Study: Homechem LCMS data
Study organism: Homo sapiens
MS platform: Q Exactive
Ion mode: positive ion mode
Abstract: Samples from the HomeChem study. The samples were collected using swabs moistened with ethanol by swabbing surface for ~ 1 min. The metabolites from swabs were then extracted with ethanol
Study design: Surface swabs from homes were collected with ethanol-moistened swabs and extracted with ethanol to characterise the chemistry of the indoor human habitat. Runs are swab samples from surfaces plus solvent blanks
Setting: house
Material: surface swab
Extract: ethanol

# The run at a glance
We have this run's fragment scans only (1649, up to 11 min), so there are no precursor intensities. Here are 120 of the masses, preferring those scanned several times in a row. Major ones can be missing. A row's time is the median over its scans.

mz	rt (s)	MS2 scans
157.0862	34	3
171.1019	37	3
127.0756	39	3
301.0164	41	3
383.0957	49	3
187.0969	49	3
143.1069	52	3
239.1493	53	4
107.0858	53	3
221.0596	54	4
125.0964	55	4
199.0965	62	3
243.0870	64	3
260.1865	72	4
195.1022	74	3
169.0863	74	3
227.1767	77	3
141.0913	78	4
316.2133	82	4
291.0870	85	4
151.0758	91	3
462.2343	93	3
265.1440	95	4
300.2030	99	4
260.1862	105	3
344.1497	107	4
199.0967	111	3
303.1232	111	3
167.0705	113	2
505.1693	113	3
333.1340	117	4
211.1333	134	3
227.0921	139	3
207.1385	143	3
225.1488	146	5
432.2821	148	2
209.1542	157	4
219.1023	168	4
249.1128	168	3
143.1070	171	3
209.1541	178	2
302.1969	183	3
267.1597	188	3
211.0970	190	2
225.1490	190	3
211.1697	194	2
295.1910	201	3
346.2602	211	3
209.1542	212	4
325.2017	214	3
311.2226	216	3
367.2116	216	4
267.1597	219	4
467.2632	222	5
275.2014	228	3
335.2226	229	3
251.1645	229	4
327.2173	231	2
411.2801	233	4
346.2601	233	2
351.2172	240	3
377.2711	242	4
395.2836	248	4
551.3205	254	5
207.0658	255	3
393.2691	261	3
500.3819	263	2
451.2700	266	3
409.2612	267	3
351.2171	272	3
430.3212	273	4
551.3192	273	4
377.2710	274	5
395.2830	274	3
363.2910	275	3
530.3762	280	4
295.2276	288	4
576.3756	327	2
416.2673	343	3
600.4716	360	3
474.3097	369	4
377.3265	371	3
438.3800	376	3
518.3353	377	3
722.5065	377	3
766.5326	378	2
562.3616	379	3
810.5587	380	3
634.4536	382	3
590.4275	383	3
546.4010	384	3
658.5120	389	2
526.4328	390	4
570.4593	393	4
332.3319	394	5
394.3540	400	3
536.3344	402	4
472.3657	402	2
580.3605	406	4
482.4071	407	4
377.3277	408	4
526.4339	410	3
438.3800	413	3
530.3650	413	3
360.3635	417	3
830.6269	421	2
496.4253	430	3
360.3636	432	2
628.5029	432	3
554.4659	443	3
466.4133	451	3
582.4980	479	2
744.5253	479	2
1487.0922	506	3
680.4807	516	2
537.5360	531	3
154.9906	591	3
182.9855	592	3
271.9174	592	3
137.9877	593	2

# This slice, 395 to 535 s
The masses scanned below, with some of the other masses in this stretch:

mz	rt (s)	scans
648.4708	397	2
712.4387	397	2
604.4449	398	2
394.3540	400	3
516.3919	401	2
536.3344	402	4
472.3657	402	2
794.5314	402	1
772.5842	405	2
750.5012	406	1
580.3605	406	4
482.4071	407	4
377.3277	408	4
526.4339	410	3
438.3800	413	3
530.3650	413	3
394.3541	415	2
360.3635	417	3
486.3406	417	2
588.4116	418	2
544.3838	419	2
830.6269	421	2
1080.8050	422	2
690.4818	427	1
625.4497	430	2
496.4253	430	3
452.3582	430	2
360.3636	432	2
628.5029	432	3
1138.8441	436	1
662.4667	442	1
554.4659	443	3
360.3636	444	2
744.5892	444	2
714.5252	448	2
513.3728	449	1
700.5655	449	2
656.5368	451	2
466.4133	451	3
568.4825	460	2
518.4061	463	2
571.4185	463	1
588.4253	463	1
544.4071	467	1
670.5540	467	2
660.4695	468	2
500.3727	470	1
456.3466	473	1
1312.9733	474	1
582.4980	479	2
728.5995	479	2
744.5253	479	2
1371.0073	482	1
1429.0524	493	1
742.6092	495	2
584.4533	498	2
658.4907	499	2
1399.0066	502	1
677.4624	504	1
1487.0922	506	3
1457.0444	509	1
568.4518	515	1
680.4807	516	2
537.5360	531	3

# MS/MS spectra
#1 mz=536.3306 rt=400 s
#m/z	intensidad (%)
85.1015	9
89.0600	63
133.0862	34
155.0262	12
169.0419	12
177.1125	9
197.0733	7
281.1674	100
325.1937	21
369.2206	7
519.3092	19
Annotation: Small ions: 133.0862 C6H13O3+, 89.0600 C4H9O2+, 85.1015 C6H13+. Often a marker: 133.0862 (polyethylene glycol unit), 89.0600 (polyethylene glycol unit); isomers are possible. No formula scored well. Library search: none.

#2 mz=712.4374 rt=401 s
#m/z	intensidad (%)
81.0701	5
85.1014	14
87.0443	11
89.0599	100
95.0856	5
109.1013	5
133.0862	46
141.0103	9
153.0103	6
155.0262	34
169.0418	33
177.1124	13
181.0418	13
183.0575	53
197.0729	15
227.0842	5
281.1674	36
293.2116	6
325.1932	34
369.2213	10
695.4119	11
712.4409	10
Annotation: Neutral losses: NH3 to 695.4119. Small ions: 133.0862 C6H13O3+, 109.1013 C8H13+, 95.0856 C7H11+, 89.0599 C4H9O2+, 87.0443 C4H7O2+, 85.1014 C6H13+, 81.0701 C6H9+. Often a marker: 133.0862 (polyethylene glycol unit), 89.0599 (polyethylene glycol unit); isomers are possible. No formula scored well. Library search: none.

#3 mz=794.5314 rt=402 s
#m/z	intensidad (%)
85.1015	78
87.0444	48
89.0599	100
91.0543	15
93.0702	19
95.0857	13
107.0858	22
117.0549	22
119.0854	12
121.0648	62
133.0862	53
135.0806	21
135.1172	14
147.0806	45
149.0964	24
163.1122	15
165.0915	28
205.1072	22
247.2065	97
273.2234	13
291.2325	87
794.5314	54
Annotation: C40H76NO14+; most likely C40H72O14 as [M+NH4]+. No structure assigned. Estimated probability 0.88.
Assigned peaks:
- 85.1015 C6H13+
- 87.0444 C4H7O2+
- 89.0599 C4H9O2+
- 91.0543 C7H7+
- 93.0702 C7H9+
- 95.0857 C7H11+
- 107.0858 C8H11+
- 117.0549 C5H9O3+
- 119.0854 C9H11+
- 121.0648 C8H9O+
- 133.0862 C6H13O3+
- 135.1172 C10H15+
- 147.0806 C10H11O+
- 149.0964 C10H13O+
- 163.1122 C11H15O+
- 165.0915 C10H13O2+
- 205.1072 C9H17O5+
- 247.2065 C17H27O+
- 291.2325 C19H31O2+
- 794.5314 C40H76NO14+ precursor
Ranked candidates for C40H72O14 [M+NH4]+:
- CCCCCCCCCc1ccc(OCCOCCOCCOCCOCCOCCOCCOCCOCCOCCOCCOCCC(=O)O)cc1 (0.50)
- CCCCCCCCCc1ccc(OCCOCCOCCOCCOCCOCCOCCOCCOCCOCCOCCOCC(=O)OC)cc1 (0.09)
- CCCCCCCCc1ccc(OCCOCCOCCOCCOCCOCCOCCOCCOCCOCCOCCOCCC(=O)OC)cc1 (0.06)
- something else (0.35)

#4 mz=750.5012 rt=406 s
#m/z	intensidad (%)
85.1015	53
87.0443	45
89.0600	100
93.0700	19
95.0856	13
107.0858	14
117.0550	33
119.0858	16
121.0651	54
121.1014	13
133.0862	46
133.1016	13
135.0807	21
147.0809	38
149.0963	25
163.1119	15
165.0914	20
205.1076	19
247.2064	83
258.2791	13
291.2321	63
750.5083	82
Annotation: Ranked ion formulas (unconfirmed): C38H72NO13+, score 0.60. Under C38H72NO13+: peaks explained: 291.2321 C19H31O2+, 258.2791 C16H36NO+, 247.2064 C17H27O+, 205.1076 C9H17O5+, 165.0914 C10H13O2+, 163.1119 C11H15O+, 149.0963 C10H13O+, 147.0809 C10H11O+, 133.1016 C10H13+, 133.0862 C6H13O3+, 121.1014 C9H13+, 121.0651 C8H9O+, 119.0858 C9H11+, 117.0550 C5H9O3+, 107.0858 C8H11+, 95.0856 C7H11+, 93.0700 C7H9+, 89.0600 C4H9O2+, 87.0443 C4H7O2+, 85.1015 C6H13+. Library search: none.

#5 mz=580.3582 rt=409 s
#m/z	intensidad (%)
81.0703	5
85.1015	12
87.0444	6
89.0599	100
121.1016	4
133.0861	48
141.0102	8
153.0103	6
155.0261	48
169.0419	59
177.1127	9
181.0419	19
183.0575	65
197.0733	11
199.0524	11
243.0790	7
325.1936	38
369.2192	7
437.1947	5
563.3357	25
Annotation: Small ions: 133.0861 C6H13O3+, 89.0599 C4H9O2+, 87.0444 C4H7O2+, 85.1015 C6H13+. Often a marker: 133.0861 (polyethylene glycol unit), 89.0599 (polyethylene glycol unit); isomers are possible. No formula scored well. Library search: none.

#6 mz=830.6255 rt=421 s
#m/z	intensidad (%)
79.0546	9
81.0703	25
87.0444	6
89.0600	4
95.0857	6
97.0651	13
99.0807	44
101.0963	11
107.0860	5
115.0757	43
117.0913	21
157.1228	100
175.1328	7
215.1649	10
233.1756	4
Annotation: Best ion formula, uncertain: C42H88NO14+. Estimated probability 0.63.
Assigned peaks:
- 79.0546 C6H7+
- 81.0703 C6H9+
- 87.0444 C4H7O2+
- 89.0600 C4H9O2+
- 95.0857 C7H11+
- 97.0651 C6H9O+
- 99.0807 C6H11O+
- 101.0963 C6H13O+
- 107.0860 C8H11+
- 115.0757 C6H11O2+
- 117.0913 C6H13O2+
- 157.1228 C9H17O2+
- 175.1328 C9H19O3+
- 215.1649 C12H23O3+
- 233.1756 C12H25O4+
Ranked candidates for C42H84O14 [M+NH4]+:
- C=CCOCC(C)OCC(C)OCC(C)OCC(C)OCC(C)OCC(C)OCC(C)OCC(C)OCC(C)OCC(C)OCC(C)OCC(C)OCC(C)O (in silico) (0.15)
- something else (0.85)

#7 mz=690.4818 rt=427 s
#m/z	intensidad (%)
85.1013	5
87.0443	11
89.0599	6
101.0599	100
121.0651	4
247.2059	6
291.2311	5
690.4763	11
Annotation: C36H68NO11+; most likely C36H64O11 as [M+NH4]+. No structure assigned. Estimated probability 0.77.
Assigned peaks:
- 85.1013 C6H13+
- 87.0443 C4H7O2+
- 89.0599 C4H9O2+
- 101.0599 C5H9O2+
- 121.0651 C8H9O+
- 247.2059 C17H27O+
- 690.4763 C36H68NO11+ precursor
Ranked candidates for C36H64O11 [M+NH4]+:
- CCCCCCCCCc1ccc(OCCOCCOCCOCCOCCOCCOCCOCCOCCC(=O)OCC)cc1 (0.10)
- something else (0.90)

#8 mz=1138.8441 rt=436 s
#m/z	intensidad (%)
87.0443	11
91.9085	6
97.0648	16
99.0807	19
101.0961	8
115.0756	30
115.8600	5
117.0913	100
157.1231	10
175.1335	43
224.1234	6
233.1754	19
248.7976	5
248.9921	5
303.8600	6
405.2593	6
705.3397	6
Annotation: [M+NH4]+ of C57H116O20; best candidate, uncertain: CC(O)COC(C)COC(C)COC(C)COC(C)COC(C)COC(C)COC(C)COC(C)COC(C)COC(C)COC(C)COC(C)COC(C)COC(C)COC(C)COC(C)COC(C)COC(C)CO. Estimated probability 0.60.
Assigned peaks:
- 87.0443 C4H7O2+
- 97.0648 C6H9O+
- 99.0807 C6H11O+
- 101.0961 C6H13O+
- 115.0756 C6H11O2+
- 117.0913 C6H13O2+
- 157.1231 C9H17O2+
- 175.1335 C9H19O3+
- 233.1754 C12H25O4+
- 405.2593 C31H33+
Ranked candidates for C57H116O20 [M+NH4]+:
- CC(O)COC(C)COC(C)COC(C)COC(C)COC(C)COC(C)COC(C)COC(C)COC(C)COC(C)COC(C)COC(C)COC(C)COC(C)COC(C)COC(C)COC(C)COC(C)CO (0.60)
- something else (0.40)

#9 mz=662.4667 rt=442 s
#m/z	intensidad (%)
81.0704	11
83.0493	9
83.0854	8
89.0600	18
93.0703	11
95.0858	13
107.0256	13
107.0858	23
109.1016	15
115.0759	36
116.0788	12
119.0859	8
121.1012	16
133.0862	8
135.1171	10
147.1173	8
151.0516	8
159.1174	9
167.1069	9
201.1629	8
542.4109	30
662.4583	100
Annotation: Small ions: 159.1174 C12H15+, 147.1173 C11H15+, 135.1171 C10H15+, 133.0862 C6H13O3+, 121.1012 C9H13+, 119.0859 C9H11+, 115.0759 C6H11O2+, 109.1016 C8H13+, 107.0858 C8H11+, 95.0858 C7H11+, 93.0703 C7H9+, 89.0600 C4H9O2+, 83.0854 C6H11+, 83.0493 C5H7O+, 81.0704 C6H9+. Often a marker: 133.0862 (polyethylene glycol unit), 89.0600 (polyethylene glycol unit); isomers are possible. No formula scored well. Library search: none.

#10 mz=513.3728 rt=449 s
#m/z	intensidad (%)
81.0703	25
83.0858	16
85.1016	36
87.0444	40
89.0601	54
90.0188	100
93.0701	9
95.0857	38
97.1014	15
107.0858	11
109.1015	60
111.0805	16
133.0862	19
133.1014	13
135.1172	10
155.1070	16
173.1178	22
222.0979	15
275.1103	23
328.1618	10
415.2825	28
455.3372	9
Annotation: Small ions: 173.1178 C9H17O3+, 155.1070 C9H15O2+, 135.1172 C10H15+, 133.1014 C10H13+, 133.0862 C6H13O3+, 111.0805 C7H11O+, 109.1015 C8H13+, 107.0858 C8H11+, 97.1014 C7H13+, 95.0857 C7H11+, 93.0701 C7H9+, 89.0601 C4H9O2+, 87.0444 C4H7O2+, 85.1016 C6H13+, 83.0858 C6H11+, 81.0703 C6H9+. Often a marker: 133.0862 (polyethylene glycol unit), 89.0601 (polyethylene glycol unit); isomers are possible. No formula scored well. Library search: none.

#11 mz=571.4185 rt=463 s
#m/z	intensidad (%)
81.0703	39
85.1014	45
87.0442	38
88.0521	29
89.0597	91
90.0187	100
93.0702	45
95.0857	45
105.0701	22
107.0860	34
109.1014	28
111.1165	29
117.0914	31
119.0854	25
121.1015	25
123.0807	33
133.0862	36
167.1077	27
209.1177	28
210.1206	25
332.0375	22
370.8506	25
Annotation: Small ions: 133.0862 C6H13O3+, 123.0807 C8H11O+, 121.1015 C9H13+, 119.0854 C9H11+, 117.0914 C6H13O2+, 111.1165 C8H15+, 109.1014 C8H13+, 107.0860 C8H11+, 105.0701 C8H9+, 95.0857 C7H11+, 93.0702 C7H9+, 89.0597 C4H9O2+, 87.0442 C4H7O2+, 85.1014 C6H13+, 81.0703 C6H9+. Often a marker: 133.0862 (polyethylene glycol unit), 89.0597 (polyethylene glycol unit); isomers are possible. No formula scored well. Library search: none.

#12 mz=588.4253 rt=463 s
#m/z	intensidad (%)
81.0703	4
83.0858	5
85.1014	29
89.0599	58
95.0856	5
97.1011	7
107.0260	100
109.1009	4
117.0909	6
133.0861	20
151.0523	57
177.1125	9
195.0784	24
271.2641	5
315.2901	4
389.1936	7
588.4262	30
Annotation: Small ions: 133.0861 C6H13O3+, 117.0909 C6H13O2+, 97.1011 C7H13+, 89.0599 C4H9O2+, 85.1014 C6H13+, 83.0858 C6H11+. Often a marker: 133.0861 (polyethylene glycol unit), 89.0599 (polyethylene glycol unit); isomers are possible. Ranked ion formulas (unconfirmed): C28H63NO9P+, score 0.21. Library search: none.

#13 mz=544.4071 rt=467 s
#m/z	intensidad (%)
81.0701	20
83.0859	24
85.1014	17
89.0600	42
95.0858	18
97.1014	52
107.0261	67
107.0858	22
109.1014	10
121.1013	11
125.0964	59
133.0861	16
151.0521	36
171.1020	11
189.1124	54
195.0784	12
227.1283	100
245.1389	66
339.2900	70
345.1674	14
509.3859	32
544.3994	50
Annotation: Small ions: 171.1020 C9H15O3+, 133.0861 C6H13O3+, 125.0964 C8H13O+, 121.1013 C9H13+, 109.1014 C8H13+, 107.0858 C8H11+, 97.1014 C7H13+, 95.0858 C7H11+, 89.0600 C4H9O2+, 85.1014 C6H13+, 83.0859 C6H11+, 81.0701 C6H9+. Often a marker: 133.0861 (polyethylene glycol unit), 89.0600 (polyethylene glycol unit); isomers are possible. No formula scored well. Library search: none.

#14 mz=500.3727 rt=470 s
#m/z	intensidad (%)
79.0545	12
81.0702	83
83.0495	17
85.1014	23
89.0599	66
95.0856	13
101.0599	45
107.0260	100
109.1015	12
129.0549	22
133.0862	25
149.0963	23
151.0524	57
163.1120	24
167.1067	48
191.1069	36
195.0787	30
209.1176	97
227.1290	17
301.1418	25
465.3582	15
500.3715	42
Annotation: Small ions: 163.1120 C11H15O+, 149.0963 C10H13O+, 133.0862 C6H13O3+, 129.0549 C6H9O3+, 109.1015 C8H13+, 101.0599 C5H9O2+, 95.0856 C7H11+, 89.0599 C4H9O2+, 85.1014 C6H13+, 83.0495 C5H7O+, 81.0702 C6H9+, 79.0545 C6H7+. Often a marker: 133.0862 (polyethylene glycol unit), 89.0599 (polyethylene glycol unit); isomers are possible. No formula scored well. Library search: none.

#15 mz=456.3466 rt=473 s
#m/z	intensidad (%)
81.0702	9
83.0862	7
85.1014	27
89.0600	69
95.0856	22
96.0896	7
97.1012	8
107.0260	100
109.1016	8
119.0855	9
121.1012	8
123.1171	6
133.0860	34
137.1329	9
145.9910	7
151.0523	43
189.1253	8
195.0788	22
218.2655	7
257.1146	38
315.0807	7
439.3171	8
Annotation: Small ions: 137.1329 C10H17+, 133.0860 C6H13O3+, 123.1171 C9H15+, 121.1012 C9H13+, 119.0855 C9H11+, 109.1016 C8H13+, 97.1012 C7H13+, 95.0856 C7H11+, 89.0600 C4H9O2+, 85.1014 C6H13+, 83.0862 C6H11+, 81.0702 C6H9+. Often a marker: 133.0860 (polyethylene glycol unit), 89.0600 (polyethylene glycol unit); isomers are possible. No formula scored well. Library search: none.

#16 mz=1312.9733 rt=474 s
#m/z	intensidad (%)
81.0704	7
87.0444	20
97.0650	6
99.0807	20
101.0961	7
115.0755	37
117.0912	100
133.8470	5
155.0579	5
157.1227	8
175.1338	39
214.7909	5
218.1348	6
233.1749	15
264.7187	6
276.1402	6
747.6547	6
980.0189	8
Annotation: [M+NH4]+ of C66H134O23; best candidate, uncertain: CC(O)COC(C)COC(C)COC(C)COC(C)COC(C)COC(C)COC(C)COC(C)COC(C)COC(C)COC(C)COC(C)COC(C)COC(C)COC(C)COC(C)COC(C)COC(C)COC(C)COC(C)COC(C)CO. Estimated probability 0.62.
Assigned peaks:
- 81.0704 C6H9+
- 87.0444 C4H7O2+
- 97.0650 C6H9O+
- 99.0807 C6H11O+
- 101.0961 C6H13O+
- 115.0755 C6H11O2+
- 117.0912 C6H13O2+
- 157.1227 C9H17O2+
- 175.1338 C9H19O3+
- 233.1749 C12H25O4+
Ranked candidates for C66H134O23 [M+NH4]+:
- CC(O)COC(C)COC(C)COC(C)COC(C)COC(C)COC(C)COC(C)COC(C)COC(C)COC(C)COC(C)COC(C)COC(C)COC(C)COC(C)COC(C)COC(C)COC(C)COC(C)COC(C)COC(C)CO (0.62)
- something else (0.38)

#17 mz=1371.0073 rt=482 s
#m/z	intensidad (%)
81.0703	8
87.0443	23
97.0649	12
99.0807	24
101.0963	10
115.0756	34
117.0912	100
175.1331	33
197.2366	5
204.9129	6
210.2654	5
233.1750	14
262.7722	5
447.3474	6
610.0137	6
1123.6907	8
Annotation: Likely CC(O)COC(C)COC(C)COC(C)COC(C)COC(C)COC(C)COC(C)COC(C)COC(C)COC(C)COC(C)COC(C)COC(C)COC(C)COC(C)COC(C)COC(C)COC(C)COC(C)COC(C)COC(C)COC(C)CO (C69H140O24, [M+NH4]+). Estimated probability 0.71.
Assigned peaks:
- 81.0703 C6H9+
- 87.0443 C4H7O2+
- 97.0649 C6H9O+
- 99.0807 C6H11O+
- 101.0963 C6H13O+
- 115.0756 C6H11O2+
- 117.0912 C6H13O2+
- 175.1331 C9H19O3+
- 233.1750 C12H25O4+
- 447.3474 C28H47O4+
Ranked candidates for C69H140O24 [M+NH4]+:
- CC(O)COC(C)COC(C)COC(C)COC(C)COC(C)COC(C)COC(C)COC(C)COC(C)COC(C)COC(C)COC(C)COC(C)COC(C)COC(C)COC(C)COC(C)COC(C)COC(C)COC(C)COC(C)COC(C)CO (0.71)
- something else (0.29)

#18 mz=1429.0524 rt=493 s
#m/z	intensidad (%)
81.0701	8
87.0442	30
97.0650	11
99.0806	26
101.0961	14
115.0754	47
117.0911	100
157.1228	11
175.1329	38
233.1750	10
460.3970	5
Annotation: [M+NH4]+ of C72H146O25; best candidate, uncertain: CC(O)COC(C)COC(C)COC(C)COC(C)COC(C)COC(C)COC(C)COC(C)COC(C)COC(C)COC(C)COC(C)COC(C)COC(C)COC(C)COC(C)COC(C)COC(C)COC(C)COC(C)COC(C)COC(C)COC(C)CO. Estimated probability 0.65.
Assigned peaks:
- 81.0701 C6H9+
- 87.0442 C4H7O2+
- 97.0650 C6H9O+
- 99.0806 C6H11O+
- 101.0961 C6H13O+
- 115.0754 C6H11O2+
- 117.0911 C6H13O2+
- 157.1228 C9H17O2+
- 175.1329 C9H19O3+
- 233.1750 C12H25O4+
Ranked candidates for C72H146O25 [M+NH4]+:
- CC(O)COC(C)COC(C)COC(C)COC(C)COC(C)COC(C)COC(C)COC(C)COC(C)COC(C)COC(C)COC(C)COC(C)COC(C)COC(C)COC(C)COC(C)COC(C)COC(C)COC(C)COC(C)COC(C)COC(C)CO (0.65)
- something else (0.35)

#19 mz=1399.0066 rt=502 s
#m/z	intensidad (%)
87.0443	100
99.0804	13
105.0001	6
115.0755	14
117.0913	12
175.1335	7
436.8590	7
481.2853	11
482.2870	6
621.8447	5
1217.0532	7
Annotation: Small ions: 117.0913 C6H13O2+, 115.0755 C6H11O2+, 99.0804 C6H11O+, 87.0443 C4H7O2+. No formula scored well. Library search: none.

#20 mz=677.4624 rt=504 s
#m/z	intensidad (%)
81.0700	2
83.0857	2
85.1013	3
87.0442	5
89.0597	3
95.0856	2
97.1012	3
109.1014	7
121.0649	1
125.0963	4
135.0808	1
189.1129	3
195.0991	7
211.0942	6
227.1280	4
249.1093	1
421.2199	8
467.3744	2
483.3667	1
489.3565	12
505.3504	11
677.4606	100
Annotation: Best ion formula, uncertain: C37H66NaO9+.
Assigned peaks:
- 81.0700 C6H9+
- 83.0857 C6H11+
- 85.1013 C6H13+
- 87.0442 C4H7O2+
- 95.0856 C7H11+
- 97.1012 C7H13+
- 109.1014 C8H13+
- 121.0649 C8H9O+
- 125.0963 C8H13O+
- 189.1129 C9H17O4+
- 195.0991 C9H16NaO3+
- 211.0942 C9H16NaO4+
- 227.1280 C12H19O4+
- 249.1093 C12H18NaO4+
- 421.2199 C21H34NaO7+
- 467.3744 C28H51O5+
- 483.3667 C26H52NaO6+
- 505.3504 C28H50NaO6+
- 677.4606 C37H66NaO9+ precursor

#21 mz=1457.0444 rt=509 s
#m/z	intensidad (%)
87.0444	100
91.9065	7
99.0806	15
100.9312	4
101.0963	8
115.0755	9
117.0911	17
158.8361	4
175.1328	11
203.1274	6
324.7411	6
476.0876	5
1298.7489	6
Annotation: Small ions: 117.0911 C6H13O2+, 115.0755 C6H11O2+, 101.0963 C6H13O+, 99.0806 C6H11O+, 87.0444 C4H7O2+. No formula scored well. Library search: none.

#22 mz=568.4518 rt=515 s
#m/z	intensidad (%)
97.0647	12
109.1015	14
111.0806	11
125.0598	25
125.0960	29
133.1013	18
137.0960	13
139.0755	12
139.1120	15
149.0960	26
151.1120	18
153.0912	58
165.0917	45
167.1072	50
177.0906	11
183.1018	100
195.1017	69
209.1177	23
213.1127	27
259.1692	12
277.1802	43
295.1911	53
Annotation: Small ions: 167.1072 C10H15O2+, 165.0917 C10H13O2+, 151.1120 C10H15O+, 139.1120 C9H15O+, 137.0960 C9H13O+, 133.1013 C10H13+, 125.0960 C8H13O+, 125.0598 C7H9O2+, 111.0806 C7H11O+, 109.1015 C8H13+, 97.0647 C6H9O+. No formula scored well. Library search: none.

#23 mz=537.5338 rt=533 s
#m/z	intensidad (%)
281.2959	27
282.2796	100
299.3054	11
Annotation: Likely N-[2-(hexadecanoylamino)ethyl]hexadecanamide, CCCCCCCCCCCCCCCC(=O)NCCNC(=O)CCCCCCCCCCCCCCC or a close isomer (C34H68N2O2, [M+H]+). Estimated probability 0.72. Likely class: Fatty Acyls.
Assigned peaks:
- 281.2959 C18H37N2+
- 282.2796 C18H36NO+
- 299.3054 C18H39N2O+

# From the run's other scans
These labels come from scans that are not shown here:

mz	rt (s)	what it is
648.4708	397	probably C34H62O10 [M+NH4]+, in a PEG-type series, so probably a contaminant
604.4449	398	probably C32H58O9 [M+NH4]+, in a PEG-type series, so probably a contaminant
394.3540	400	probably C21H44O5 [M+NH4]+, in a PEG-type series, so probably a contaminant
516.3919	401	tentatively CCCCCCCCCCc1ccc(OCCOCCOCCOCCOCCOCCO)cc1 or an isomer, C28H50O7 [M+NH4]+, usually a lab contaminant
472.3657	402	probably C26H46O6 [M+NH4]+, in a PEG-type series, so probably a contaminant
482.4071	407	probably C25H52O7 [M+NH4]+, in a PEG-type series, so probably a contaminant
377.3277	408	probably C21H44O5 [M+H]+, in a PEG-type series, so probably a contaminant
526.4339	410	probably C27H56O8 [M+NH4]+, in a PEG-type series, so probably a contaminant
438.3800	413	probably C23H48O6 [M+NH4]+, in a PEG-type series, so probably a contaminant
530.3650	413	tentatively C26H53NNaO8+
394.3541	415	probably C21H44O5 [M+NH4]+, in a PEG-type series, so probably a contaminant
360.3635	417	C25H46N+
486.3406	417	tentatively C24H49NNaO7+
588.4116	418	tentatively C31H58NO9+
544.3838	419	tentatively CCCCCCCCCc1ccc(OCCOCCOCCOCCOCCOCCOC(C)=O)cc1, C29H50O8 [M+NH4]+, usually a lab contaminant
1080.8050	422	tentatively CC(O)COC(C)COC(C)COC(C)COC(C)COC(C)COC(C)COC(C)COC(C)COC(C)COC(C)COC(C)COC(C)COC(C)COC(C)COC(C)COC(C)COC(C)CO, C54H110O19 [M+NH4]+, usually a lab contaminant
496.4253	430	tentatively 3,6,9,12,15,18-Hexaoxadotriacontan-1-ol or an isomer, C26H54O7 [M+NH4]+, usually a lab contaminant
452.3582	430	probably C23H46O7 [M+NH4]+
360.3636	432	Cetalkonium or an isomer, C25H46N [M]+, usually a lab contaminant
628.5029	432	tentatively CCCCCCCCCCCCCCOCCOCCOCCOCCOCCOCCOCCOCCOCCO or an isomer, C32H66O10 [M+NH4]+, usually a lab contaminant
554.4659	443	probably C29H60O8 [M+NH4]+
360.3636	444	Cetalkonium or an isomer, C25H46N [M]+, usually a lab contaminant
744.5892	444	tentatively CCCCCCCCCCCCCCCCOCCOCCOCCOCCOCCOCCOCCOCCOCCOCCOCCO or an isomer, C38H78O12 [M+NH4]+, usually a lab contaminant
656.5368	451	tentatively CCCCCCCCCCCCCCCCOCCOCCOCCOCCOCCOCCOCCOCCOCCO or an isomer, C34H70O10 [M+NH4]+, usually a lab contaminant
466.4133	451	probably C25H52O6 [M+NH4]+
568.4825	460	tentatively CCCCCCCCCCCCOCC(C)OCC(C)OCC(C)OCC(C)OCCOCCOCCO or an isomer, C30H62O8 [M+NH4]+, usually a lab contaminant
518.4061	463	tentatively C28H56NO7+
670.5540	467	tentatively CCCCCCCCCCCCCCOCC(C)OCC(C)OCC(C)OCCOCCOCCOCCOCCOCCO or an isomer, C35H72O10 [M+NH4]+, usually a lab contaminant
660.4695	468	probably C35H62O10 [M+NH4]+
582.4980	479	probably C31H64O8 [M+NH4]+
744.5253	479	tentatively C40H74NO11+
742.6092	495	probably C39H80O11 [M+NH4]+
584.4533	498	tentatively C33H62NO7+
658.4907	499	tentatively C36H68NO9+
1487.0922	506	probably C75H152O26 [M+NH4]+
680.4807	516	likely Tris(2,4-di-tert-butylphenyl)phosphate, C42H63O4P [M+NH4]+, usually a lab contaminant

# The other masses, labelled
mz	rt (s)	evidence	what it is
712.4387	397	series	likely an ethoxylated polymer, one of a series with steps of C2H4O
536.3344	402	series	likely an ethoxylated polymer, one of a series with steps of C2H4O
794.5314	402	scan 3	probably C40H72O14 [M+NH4]+
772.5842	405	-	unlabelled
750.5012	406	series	likely an ethoxylated polymer, one of a series with steps of C2H4O
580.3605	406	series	likely an ethoxylated polymer, one of a series with steps of C2H4O
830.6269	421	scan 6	tentatively C42H88NO14+
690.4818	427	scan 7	probably C36H64O11 [M+NH4]+
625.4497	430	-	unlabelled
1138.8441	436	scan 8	tentatively CC(O)COC(C)COC(C)COC(C)COC(C)COC(C)COC(C)COC(C)COC(C)COC(C)COC(C)COC(C)COC(C)COC(C)COC(C)COC(C)COC(C)COC(C)COC(C)CO, C57H116O20 [M+NH4]+, usually a lab contaminant
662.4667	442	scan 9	unlabelled
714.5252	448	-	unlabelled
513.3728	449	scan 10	unlabelled
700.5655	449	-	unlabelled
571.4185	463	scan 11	unlabelled
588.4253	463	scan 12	unlabelled
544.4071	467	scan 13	unlabelled
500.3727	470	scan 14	unlabelled
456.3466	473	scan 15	unlabelled
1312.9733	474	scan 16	tentatively CC(O)COC(C)COC(C)COC(C)COC(C)COC(C)COC(C)COC(C)COC(C)COC(C)COC(C)COC(C)COC(C)COC(C)COC(C)COC(C)COC(C)COC(C)COC(C)COC(C)COC(C)COC(C)CO, C66H134O23 [M+NH4]+, usually a lab contaminant
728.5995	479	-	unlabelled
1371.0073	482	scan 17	likely CC(O)COC(C)COC(C)COC(C)COC(C)COC(C)COC(C)COC(C)COC(C)COC(C)COC(C)COC(C)COC(C)COC(C)COC(C)COC(C)COC(C)COC(C)COC(C)COC(C)COC(C)COC(C)COC(C)CO, C69H140O24 [M+NH4]+, usually a lab contaminant
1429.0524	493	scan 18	tentatively CC(O)COC(C)COC(C)COC(C)COC(C)COC(C)COC(C)COC(C)COC(C)COC(C)COC(C)COC(C)COC(C)COC(C)COC(C)COC(C)COC(C)COC(C)COC(C)COC(C)COC(C)COC(C)COC(C)COC(C)CO, C72H146O25 [M+NH4]+, usually a lab contaminant
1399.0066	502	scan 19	unlabelled
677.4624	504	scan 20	tentatively C37H66NaO9+
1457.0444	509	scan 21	unlabelled
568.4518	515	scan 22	unlabelled
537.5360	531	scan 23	likely N-[2-(hexadecanoylamino)ethyl]hexadecanamide or an isomer, C34H68N2O2 [M+H]+, usually a lab contaminant